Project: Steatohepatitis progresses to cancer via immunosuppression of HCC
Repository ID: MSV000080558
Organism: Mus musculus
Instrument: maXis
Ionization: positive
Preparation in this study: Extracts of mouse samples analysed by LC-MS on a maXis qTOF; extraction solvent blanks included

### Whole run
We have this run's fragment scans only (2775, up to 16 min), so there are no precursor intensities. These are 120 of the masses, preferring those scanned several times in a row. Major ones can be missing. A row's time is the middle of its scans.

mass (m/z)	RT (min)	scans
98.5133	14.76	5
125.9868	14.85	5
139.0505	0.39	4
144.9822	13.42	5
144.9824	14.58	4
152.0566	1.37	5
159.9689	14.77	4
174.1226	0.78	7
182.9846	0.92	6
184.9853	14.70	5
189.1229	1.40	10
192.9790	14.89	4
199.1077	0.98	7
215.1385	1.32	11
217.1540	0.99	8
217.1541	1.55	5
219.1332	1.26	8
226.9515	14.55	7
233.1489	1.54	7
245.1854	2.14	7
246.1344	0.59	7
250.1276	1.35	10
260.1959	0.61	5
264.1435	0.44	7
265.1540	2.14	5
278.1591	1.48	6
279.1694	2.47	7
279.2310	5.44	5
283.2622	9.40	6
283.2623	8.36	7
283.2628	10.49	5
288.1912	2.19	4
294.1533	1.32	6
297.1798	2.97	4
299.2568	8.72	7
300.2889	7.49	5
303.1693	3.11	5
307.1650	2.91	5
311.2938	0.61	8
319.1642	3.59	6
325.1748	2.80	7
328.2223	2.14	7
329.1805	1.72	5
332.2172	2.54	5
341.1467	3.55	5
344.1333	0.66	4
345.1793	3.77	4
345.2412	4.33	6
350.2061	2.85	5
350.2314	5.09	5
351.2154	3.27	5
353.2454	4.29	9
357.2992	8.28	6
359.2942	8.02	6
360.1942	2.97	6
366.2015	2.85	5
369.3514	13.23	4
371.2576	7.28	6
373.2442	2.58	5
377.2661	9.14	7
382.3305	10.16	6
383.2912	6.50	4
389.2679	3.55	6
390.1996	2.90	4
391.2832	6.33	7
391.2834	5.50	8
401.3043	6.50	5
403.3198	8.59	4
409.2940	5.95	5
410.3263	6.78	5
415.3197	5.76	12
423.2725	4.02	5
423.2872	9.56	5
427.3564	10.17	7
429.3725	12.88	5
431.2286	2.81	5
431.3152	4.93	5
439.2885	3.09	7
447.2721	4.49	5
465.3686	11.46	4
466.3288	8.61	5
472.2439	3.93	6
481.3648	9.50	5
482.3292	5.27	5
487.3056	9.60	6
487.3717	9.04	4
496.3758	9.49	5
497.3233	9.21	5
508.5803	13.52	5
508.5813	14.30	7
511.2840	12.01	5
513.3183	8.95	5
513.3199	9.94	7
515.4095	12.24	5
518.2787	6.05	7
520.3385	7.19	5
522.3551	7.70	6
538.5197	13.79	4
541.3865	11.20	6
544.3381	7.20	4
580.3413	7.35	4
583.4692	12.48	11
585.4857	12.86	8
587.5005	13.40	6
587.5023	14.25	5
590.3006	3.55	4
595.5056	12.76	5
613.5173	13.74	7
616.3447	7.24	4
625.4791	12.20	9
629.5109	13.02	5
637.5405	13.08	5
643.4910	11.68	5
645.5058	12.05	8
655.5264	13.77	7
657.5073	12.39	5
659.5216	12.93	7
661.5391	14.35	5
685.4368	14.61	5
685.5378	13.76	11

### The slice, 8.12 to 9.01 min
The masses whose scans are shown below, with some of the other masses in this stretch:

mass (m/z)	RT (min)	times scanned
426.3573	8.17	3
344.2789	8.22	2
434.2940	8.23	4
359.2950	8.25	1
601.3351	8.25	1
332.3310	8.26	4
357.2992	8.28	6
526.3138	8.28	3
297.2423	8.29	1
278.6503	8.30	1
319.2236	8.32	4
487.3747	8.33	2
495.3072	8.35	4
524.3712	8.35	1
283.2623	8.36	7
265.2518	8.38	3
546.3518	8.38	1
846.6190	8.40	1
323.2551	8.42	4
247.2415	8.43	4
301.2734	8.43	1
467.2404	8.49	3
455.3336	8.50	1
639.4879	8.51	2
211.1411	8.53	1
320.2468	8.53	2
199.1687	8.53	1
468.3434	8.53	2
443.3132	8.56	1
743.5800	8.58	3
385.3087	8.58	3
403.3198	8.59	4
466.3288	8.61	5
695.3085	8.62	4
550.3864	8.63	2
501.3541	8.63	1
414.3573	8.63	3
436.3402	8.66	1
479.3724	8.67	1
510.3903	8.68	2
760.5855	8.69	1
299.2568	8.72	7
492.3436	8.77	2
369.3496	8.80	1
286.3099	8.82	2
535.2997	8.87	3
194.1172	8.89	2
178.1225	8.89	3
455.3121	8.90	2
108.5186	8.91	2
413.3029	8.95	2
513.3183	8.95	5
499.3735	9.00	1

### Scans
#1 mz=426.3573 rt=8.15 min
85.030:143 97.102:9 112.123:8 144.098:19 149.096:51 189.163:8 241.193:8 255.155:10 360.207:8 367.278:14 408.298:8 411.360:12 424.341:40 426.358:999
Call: Ion formula C25H48NO4+; adduct and structure open.

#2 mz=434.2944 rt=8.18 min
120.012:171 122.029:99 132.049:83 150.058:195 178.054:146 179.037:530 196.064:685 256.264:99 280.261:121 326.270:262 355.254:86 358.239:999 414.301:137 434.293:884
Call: Ion C22H44NO5S+, likely [M+H]+ of C22H43NO5S; structure open. This scan alone may not settle the call. (p = 0.70).
Possible structures for C22H43NO5S [M+H]+ (probability): 28% CCCCCCCCCCCCCCCC(=O)NC(CSCC(O)CO)C(=O)O; 4% CCCCCCCCCCCCCCCC(=O)NC(CSC(C)C(O)O)C(=O)O; 3% 4-ethylsulfonyl-2-(hexadecanoylamino)butanoic acid, CCCCCCCCCCCCCCCC(=O)NC(CCS(=O)(=O)CC)C(=O)O; 3% CCCCCCCCCCCCCCCC(=O)NC(CSC(CO)CO)C(=O)O; 62% something else
Peak formulas, by exact mass: 120.012 C3H6NO2S+; 150.058 C5H12NO2S+; 178.054 C6H12NO3S+; 179.037 C6H11O4S+; 196.064 C6H14NO4S+; 256.264 C16H34NO+; 326.270 C19H36NO3+; 434.293 C22H44NO5S+ (precursor)

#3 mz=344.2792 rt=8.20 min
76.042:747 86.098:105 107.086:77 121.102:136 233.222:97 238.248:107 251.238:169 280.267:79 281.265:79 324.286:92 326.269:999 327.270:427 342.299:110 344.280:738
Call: Ion formula C19H38NO4+; adduct and structure open.

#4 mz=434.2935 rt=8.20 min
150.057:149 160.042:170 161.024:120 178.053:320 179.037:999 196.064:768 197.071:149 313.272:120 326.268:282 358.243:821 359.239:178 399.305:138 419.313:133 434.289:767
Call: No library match. No formula scored well.

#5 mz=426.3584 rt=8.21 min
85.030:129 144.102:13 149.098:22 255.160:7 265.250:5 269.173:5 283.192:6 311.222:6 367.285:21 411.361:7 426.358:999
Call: Ion formula C25H48NO4+; adduct and structure open. This scan alone may not settle the call.

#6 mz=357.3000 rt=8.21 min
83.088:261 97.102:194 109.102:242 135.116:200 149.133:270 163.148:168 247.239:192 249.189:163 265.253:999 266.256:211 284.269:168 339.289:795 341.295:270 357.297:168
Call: Ion formula C21H41O4+; adduct and structure open. (p = 1.00).
Peak formulas, by exact mass: 97.102 C7H13+; 109.102 C8H13+; 135.116 C10H15+; 149.133 C11H17+; 163.148 C12H19+; 265.253 C18H33O+ (loss of C3H8O3); 339.289 C21H39O3+ (loss of H2O); 357.297 C21H41O4+ (precursor)

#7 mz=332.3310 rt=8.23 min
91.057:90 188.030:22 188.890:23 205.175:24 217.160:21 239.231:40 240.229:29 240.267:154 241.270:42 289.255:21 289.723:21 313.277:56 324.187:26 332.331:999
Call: Tentative composition C23H42N+.

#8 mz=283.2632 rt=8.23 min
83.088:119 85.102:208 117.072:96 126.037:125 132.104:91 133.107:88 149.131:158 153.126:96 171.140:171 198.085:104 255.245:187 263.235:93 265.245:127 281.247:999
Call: Tentative composition C18H35O2+.

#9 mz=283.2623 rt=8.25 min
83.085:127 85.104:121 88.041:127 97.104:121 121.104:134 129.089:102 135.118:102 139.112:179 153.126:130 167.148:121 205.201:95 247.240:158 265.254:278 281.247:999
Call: Ion formula C18H35O2+; adduct and structure open.

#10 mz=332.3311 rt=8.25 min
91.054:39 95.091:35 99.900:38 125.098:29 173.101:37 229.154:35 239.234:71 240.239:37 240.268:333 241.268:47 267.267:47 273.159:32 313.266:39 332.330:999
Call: [M]+ of C23H42N; a weak lead is Benzyl-dimethyl-tetradecylammonium, CCCCCCCCCCCCCC[N+](C)(C)Cc1ccccc1 or something close to it.

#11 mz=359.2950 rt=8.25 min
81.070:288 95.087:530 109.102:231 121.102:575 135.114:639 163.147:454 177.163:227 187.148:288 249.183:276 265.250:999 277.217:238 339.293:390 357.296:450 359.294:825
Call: Tentative composition C24H39O2+.

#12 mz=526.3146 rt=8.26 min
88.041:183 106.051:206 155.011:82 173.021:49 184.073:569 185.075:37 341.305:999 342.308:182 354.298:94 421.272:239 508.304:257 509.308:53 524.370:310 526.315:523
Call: Tentatively the lipid LPS 18:0 (C24H48NO9P, [M+H]+). (p = 0.56).
Peak formulas, by exact mass: 106.051 C3H8NO3+; 155.011 C3H8O5P+; 173.021 C3H10O6P+; 184.073 C5H15NO4P+; 341.305 C21H41O3+; 421.272 C21H42O6P+; 508.304 C24H47NO8P+ (loss of H2O); 526.315 C24H49NO9P+ (precursor)

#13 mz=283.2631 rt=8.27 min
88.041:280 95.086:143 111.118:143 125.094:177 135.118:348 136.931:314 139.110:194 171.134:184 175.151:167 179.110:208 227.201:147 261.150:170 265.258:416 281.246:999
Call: Tentative composition C18H35O2+. Some main peaks are unassigned, so the spectrum may be mixed.

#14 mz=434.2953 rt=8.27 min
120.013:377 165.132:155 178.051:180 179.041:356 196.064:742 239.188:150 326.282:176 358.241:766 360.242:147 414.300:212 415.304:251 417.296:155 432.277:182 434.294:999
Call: Tentative composition C22H44NO5S+. This scan alone may not settle the call.

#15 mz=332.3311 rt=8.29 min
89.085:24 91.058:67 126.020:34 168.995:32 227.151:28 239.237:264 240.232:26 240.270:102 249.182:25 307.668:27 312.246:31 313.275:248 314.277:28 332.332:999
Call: Tentative composition C23H42N+.

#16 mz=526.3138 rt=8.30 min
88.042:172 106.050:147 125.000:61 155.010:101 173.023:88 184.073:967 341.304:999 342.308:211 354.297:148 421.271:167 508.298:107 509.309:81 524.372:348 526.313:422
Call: Tentatively the lipid LPS 18:0 (C24H48NO9P, [M+H]+). (p = 0.56).
Peak formulas, by exact mass: 106.050 C3H8NO3+; 125.000 C2H6O4P+; 155.010 C3H8O5P+; 184.073 C5H15NO4P+; 341.304 C21H41O3+; 421.271 C21H42O6P+; 526.313 C24H49NO9P+ (precursor)

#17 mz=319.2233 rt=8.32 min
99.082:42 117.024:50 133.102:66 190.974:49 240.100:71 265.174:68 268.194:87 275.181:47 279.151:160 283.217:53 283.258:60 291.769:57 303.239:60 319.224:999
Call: Ion formula C18H32NaO3+; adduct and structure open. Another ion of the same compound would help confirm this.

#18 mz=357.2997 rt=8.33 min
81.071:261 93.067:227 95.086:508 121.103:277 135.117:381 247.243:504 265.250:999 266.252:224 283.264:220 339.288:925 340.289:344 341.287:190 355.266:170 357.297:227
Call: Ion formula C21H41O4+; adduct and structure open.

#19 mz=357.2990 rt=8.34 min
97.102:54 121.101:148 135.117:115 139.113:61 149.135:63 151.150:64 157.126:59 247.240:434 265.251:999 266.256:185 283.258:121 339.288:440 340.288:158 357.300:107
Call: Ion formula C21H41O4+; adduct and structure open. This scan alone may not settle the call.

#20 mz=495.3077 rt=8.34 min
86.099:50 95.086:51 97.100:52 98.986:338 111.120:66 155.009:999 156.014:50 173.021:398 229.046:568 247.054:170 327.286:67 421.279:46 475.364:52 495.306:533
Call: Ion formula C24H48O8P+; adduct and structure open. This scan alone may not settle the call.

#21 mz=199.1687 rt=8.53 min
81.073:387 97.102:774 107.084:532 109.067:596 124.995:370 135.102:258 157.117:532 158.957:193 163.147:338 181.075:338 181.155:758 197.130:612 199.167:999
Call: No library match. No formula scored well. Low-mass fragments fit 97.102 C7H13+.

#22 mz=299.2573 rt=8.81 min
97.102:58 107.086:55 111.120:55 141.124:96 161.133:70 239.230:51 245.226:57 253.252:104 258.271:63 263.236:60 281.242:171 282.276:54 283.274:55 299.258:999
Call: Tentative composition C18H35O3+.

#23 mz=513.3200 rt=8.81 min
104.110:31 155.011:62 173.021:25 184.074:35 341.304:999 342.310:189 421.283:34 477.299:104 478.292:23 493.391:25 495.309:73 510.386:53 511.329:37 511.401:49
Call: Probably LPG 18:0, C24H49O9P, as [M+H]+. (p = 0.73).
Peak formulas, by exact mass: 155.011 C3H8O5P+; 341.304 C21H41O3+; 477.299 C24H46O7P+ (loss of 2 H2O); 495.309 C24H48O8P+ (loss of H2O)

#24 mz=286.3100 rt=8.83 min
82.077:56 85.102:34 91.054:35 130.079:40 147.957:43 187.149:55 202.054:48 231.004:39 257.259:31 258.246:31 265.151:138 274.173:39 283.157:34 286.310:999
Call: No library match. No formula scored well.

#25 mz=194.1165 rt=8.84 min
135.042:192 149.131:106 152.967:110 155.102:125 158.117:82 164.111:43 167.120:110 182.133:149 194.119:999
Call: Tentative composition C11H16NO2+. This scan alone may not settle the call.

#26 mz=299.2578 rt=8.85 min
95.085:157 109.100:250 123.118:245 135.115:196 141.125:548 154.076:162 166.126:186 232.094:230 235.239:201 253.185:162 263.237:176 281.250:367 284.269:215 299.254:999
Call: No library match. No formula scored well. Losses from the precursor: 2 H2O to 263.237. Low-mass fragments fit 95.085 C7H11+.

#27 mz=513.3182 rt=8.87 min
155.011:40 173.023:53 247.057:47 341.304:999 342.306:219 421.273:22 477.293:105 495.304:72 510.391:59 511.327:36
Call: Probably LPG 18:0, C24H49O9P, as [M+H]+. (p = 0.75).
Peak formulas, by exact mass: 247.057 C6H16O8P+; 341.304 C21H41O3+

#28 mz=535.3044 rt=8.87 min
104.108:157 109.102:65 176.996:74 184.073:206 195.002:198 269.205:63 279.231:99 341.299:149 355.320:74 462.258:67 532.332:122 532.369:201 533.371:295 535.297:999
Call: Comes out with scan 23, and the two masses fit one molecule, C24H49O9P, as [M+H]+ there and [M+Na]+ here. Without that clue: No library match. No formula scored well. Low-mass fragments fit 109.102 C8H13+, 104.108 C5H14NO+. Possible markers: 104.108 (choline).

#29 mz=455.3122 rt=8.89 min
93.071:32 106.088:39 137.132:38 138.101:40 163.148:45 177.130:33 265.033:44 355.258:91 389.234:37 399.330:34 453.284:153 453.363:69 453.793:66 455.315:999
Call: Tentative composition C27H44NaO4+. This scan alone may not settle the call.

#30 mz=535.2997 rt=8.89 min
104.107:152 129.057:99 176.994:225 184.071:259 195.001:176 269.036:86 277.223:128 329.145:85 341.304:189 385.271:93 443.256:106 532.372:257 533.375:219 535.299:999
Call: Appears at about the same time as scan 23, and together they fit one molecule, C24H49O9P, as [M+H]+ there and [M+Na]+ here. From this scan alone: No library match. No formula scored well. Low-mass fragments fit 104.107 C5H14NO+. Possible markers: 104.107 (choline).

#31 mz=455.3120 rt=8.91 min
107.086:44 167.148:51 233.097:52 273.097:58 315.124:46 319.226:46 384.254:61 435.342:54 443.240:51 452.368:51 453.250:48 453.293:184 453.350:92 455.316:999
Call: Tentative composition C27H44NaO4+. This scan alone may not settle the call.

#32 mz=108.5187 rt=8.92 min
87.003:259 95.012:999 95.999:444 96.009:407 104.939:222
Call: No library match. No formula scored well.

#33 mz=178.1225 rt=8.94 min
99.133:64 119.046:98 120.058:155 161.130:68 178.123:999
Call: Tentative composition C11H16NO+.

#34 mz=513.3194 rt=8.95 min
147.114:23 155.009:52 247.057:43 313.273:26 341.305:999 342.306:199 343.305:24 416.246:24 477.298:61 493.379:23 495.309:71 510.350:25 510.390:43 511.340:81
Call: Tentatively the lipid LPG 18:0 (C24H49O9P, [M+H]+). This scan alone may not settle the call. (p = 0.69).
Peak formulas, by exact mass: 247.057 C6H16O8P+; 341.305 C21H41O3+; 477.298 C24H46O7P+ (loss of 2 H2O); 495.309 C24H48O8P+ (loss of H2O)

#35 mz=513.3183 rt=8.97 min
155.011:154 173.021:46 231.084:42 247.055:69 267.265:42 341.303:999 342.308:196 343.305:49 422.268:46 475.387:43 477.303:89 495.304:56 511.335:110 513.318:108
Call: Tentatively the lipid LPG 18:0 (C24H49O9P, [M+H]+). This scan alone may not settle the call. (p = 0.68).
Peak formulas, by exact mass: 155.011 C3H8O5P+; 173.021 C3H10O6P+; 341.303 C21H41O3+; 513.318 C24H50O9P+ (precursor)

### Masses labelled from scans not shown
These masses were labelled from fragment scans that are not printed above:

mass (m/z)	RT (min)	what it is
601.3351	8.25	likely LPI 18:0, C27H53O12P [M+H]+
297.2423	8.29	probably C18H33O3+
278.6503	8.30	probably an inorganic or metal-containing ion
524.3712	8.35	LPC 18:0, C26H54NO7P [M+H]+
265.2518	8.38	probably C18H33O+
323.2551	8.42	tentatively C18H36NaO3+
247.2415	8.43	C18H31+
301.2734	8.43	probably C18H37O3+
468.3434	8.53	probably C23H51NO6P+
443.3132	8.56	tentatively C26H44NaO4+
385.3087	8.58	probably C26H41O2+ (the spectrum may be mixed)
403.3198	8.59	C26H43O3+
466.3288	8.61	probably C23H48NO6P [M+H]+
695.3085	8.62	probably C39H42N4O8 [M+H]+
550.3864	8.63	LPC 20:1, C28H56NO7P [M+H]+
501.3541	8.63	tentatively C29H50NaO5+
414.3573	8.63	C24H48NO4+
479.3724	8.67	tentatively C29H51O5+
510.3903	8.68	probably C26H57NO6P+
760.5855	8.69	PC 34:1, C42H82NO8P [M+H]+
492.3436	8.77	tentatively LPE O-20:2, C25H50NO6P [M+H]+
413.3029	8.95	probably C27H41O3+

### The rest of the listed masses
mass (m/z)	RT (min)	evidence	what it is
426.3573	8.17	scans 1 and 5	probably C25H48NO4+
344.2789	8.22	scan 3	probably C19H38NO4+
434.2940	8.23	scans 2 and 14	probably C22H43NO5S [M+H]+
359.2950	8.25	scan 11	tentatively C24H39O2+
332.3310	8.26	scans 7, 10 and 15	tentatively Benzyl-dimethyl-tetradecylammonium or an isomer, C23H42N [M]+, usually a lab contaminant
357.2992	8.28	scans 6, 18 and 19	C21H41O4+
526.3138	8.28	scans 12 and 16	tentatively LPS 18:0, C24H48NO9P [M+H]+
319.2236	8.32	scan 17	probably C18H32NaO3+
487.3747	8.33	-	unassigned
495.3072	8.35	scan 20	probably C24H48O8P+
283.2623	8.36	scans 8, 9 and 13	tentatively C18H35O2+
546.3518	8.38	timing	probably [M+Na]+ of the molecule that gives 524.3712 (LPC 18:0)
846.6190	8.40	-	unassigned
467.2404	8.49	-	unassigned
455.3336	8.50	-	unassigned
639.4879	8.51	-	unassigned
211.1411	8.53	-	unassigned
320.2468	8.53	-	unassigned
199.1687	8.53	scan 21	unassigned
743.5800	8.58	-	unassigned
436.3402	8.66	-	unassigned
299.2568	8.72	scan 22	tentatively C18H35O3+
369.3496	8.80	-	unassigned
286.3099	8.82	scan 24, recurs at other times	unassigned (perhaps background, or a peak's tail)
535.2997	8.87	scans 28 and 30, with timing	probably [M+Na]+ of the molecule that gives 513.3183 (likely LPG 18:0)
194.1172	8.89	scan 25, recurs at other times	tentatively C11H16NO2+ (perhaps background, or a peak's tail)
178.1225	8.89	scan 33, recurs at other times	tentatively C11H16NO+ (perhaps background, or a peak's tail)
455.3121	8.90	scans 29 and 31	tentatively C27H44NaO4+
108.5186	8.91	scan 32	unassigned
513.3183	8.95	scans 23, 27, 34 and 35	likely LPG 18:0, C24H49O9P [M+H]+
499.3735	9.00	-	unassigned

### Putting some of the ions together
- At 8.35 min, 2 masses probably come from one molecule, LPC 18:0 (C26H54NO7P): 524.3712 [M+H]+ and 546.3518 [M+Na]+.
- At 8.95 min, 2 masses probably come from one molecule, likely LPG 18:0 (C24H49O9P): 513.3183 [M+H]+ and 535.2997 [M+Na]+.